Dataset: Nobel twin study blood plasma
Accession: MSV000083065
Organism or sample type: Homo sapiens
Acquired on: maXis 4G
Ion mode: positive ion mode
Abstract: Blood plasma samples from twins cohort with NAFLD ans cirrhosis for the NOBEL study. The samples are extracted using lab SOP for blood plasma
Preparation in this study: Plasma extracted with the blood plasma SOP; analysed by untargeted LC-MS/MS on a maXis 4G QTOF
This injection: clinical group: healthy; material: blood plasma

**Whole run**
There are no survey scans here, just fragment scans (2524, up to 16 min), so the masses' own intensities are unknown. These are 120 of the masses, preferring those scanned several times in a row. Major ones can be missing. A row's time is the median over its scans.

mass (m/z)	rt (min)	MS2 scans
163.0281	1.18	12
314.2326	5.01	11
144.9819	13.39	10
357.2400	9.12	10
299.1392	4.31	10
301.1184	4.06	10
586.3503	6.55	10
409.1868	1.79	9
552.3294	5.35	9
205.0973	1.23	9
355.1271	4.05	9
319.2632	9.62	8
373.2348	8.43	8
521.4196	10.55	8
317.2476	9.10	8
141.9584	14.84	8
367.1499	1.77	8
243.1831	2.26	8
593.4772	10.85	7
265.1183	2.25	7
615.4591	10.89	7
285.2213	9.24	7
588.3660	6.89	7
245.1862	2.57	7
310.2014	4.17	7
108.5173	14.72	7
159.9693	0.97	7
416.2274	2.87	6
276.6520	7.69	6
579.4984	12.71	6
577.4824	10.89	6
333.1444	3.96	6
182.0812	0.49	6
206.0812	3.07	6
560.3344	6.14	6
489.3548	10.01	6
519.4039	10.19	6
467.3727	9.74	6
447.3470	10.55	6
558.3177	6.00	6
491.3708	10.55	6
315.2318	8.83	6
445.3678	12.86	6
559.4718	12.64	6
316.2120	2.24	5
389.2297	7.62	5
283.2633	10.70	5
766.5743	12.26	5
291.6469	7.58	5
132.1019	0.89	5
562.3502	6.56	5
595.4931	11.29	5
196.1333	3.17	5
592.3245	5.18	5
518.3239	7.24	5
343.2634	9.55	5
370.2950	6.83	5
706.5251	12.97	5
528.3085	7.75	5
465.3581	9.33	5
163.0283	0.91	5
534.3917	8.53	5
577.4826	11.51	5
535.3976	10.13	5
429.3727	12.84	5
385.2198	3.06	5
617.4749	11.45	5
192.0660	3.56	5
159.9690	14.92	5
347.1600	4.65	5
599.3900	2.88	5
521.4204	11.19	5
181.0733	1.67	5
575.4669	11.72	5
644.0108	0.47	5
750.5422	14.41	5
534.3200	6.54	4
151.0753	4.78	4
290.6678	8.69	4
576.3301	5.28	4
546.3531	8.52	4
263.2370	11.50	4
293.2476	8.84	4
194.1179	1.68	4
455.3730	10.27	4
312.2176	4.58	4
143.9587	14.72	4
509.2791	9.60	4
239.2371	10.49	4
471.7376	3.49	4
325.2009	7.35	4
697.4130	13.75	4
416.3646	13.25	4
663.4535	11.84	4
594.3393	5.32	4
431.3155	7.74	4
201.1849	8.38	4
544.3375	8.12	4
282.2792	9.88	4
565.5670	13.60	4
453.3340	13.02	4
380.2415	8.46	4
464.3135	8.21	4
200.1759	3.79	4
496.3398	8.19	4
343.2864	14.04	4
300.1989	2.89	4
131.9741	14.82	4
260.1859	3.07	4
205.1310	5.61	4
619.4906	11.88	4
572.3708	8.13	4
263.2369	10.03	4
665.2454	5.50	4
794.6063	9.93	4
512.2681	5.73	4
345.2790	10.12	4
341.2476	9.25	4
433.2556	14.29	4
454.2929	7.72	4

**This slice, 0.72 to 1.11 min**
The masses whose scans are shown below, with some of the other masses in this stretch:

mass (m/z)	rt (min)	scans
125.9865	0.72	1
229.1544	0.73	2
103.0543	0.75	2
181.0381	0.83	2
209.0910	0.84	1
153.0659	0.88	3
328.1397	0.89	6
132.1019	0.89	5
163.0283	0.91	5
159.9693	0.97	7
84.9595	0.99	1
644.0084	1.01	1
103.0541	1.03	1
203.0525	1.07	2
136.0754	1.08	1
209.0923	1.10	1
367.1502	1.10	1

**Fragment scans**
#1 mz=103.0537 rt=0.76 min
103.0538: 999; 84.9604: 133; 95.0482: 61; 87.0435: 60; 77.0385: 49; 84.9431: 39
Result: Ion formula probably C8H7+. A better scan would help confirm this.

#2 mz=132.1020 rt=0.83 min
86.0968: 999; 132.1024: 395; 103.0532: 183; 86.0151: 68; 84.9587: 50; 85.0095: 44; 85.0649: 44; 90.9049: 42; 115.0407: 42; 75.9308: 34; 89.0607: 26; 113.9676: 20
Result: [M+H]+ of C6H13NO2; a weak lead is Leucine, CC(C)CC(N)C(=O)O or something close to it. Likely class: Carboxylic acids and derivatives. A better scan would help confirm this.
Assigned peaks: 85.0649 C5H9O+ (loss of CH5NO); 86.0968 C5H12N+ (loss of CH2O2); 132.1024 C6H14NO2+ precursor

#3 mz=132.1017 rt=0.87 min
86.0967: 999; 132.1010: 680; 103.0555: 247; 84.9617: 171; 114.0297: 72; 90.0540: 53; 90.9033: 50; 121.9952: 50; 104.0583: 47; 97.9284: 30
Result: [M+H]+ of C6H13NO2; a weak lead is Leucine, CC(C)CC(N)C(=O)O or something close to it. Likely class: Carboxylic acids and derivatives.
Assigned peaks: 86.0967 C5H12N+ (loss of CH2O2); 90.0540 C3H8NO2+ (loss of C3H6); 132.1010 C6H14NO2+ precursor

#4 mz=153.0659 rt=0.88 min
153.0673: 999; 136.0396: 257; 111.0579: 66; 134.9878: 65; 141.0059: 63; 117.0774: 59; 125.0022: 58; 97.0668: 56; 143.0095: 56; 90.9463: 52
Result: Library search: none. Tentative formulas, best first: C7H9N2O2+ 0.69. Top candidate: [M+H]+ of C7H8N2O2. Neutral losses: NH3 to 136.0396.

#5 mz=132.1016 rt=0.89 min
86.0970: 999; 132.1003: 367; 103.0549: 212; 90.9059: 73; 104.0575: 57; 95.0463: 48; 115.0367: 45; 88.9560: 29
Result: [M+H]+ of C6H13NO2; a weak lead is Leucine, CC(C)CC(N)C(=O)O or something close to it. Likely class: Carboxylic acids and derivatives. A better scan would help confirm this.
Assigned peaks: 86.0970 C5H12N+ (loss of CH2O2); 132.1003 C6H14NO2+ precursor

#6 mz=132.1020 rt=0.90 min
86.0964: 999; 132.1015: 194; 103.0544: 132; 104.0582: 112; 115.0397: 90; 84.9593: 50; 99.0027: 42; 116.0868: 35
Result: [M+H]+ of C6H13NO2; a weak lead is Leucine, CC(C)CC(N)C(=O)O or something close to it. Likely class: Carboxylic acids and derivatives.
Assigned peaks: 86.0964 C5H12N+ (loss of CH2O2); 132.1015 C6H14NO2+ precursor

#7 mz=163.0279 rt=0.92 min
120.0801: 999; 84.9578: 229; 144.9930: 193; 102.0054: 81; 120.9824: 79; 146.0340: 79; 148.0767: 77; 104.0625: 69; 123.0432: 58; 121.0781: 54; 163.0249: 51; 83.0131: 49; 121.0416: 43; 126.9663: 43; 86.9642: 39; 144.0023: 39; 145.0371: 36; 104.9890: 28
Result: Reads as inorganic or metal-containing ion. A better scan would help confirm this.

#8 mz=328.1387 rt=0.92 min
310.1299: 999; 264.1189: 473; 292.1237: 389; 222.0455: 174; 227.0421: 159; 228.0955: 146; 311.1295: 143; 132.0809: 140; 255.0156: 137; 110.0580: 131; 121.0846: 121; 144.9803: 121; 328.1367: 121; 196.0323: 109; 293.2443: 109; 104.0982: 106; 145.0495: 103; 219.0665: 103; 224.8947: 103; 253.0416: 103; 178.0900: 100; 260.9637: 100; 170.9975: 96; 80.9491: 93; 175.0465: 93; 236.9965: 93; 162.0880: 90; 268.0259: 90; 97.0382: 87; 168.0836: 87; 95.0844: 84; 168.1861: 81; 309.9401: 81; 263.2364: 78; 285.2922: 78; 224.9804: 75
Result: Ion formula probably C15H22NO7+.

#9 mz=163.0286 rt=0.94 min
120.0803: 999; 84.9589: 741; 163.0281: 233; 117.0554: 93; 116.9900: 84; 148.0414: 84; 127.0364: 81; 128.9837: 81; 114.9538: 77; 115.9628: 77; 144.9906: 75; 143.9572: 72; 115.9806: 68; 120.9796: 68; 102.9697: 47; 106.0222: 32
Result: Reads as inorganic or metal-containing ion. A better scan would help confirm this.

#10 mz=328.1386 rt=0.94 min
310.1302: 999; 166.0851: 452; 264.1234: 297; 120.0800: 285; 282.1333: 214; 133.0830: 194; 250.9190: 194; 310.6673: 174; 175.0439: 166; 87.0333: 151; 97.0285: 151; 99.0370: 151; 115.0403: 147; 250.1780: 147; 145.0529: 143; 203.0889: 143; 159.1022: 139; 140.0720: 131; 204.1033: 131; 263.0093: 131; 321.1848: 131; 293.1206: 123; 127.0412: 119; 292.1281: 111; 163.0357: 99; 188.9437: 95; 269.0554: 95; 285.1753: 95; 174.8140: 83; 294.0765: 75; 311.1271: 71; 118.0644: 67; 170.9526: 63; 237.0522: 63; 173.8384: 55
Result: Composition C15H22NO7+; not identified further.

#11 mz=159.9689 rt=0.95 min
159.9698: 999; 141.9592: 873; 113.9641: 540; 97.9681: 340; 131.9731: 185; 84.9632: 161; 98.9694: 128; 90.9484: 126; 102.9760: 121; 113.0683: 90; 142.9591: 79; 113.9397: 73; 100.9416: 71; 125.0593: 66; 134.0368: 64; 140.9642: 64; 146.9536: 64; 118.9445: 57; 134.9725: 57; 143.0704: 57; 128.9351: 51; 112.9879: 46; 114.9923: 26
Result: Reads as inorganic or metal-containing ion.

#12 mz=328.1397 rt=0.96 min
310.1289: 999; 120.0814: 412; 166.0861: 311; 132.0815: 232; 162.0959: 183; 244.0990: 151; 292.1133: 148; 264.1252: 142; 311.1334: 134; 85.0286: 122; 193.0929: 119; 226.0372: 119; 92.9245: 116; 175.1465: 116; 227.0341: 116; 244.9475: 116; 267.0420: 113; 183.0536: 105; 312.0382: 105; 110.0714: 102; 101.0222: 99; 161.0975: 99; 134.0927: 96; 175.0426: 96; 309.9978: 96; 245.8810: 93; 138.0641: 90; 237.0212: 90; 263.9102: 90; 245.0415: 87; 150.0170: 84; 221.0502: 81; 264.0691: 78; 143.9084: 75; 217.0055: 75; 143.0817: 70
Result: Ion formula probably C15H22NO7+.
Assigned peaks: 85.0286 C4H5O2+; 120.0814 C8H10N+; 132.0815 C9H10N+; 166.0861 C9H12NO2+; 310.1289 C15H20NO6+ (loss of H2O)

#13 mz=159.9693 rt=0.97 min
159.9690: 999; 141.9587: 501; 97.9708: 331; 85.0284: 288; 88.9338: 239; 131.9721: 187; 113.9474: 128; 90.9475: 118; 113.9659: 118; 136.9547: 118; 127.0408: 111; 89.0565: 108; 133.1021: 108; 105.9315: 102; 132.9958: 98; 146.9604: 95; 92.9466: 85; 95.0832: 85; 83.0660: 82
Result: Reads as inorganic or metal-containing ion.

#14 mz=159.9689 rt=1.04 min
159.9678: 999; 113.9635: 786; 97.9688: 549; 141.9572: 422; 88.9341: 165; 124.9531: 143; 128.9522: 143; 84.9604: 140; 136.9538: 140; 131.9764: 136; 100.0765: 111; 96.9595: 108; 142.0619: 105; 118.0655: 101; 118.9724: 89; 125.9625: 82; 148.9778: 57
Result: Reads as inorganic or metal-containing ion.

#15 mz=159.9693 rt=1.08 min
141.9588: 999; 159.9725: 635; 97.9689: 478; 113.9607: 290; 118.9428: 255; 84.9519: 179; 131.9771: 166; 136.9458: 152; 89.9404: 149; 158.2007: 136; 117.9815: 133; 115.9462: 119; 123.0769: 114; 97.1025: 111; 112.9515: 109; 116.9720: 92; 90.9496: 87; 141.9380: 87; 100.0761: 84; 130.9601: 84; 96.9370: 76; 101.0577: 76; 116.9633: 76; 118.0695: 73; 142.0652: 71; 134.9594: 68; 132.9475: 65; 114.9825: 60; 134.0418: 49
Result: Reads as inorganic or metal-containing ion.

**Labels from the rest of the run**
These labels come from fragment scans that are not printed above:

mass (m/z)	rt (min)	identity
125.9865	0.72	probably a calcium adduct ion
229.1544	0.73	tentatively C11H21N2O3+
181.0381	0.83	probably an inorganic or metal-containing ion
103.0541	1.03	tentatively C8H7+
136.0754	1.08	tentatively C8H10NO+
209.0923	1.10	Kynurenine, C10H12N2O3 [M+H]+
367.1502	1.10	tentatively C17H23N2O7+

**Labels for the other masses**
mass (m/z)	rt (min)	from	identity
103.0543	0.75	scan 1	tentatively C8H7+
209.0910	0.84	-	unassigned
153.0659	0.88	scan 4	unassigned
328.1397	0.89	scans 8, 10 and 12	tentatively C15H22NO7+
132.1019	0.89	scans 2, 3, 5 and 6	tentatively Leucine or an isomer, C6H13NO2 [M+H]+
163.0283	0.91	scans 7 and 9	probably an inorganic or metal-containing ion
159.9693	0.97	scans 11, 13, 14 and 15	probably an inorganic or metal-containing ion
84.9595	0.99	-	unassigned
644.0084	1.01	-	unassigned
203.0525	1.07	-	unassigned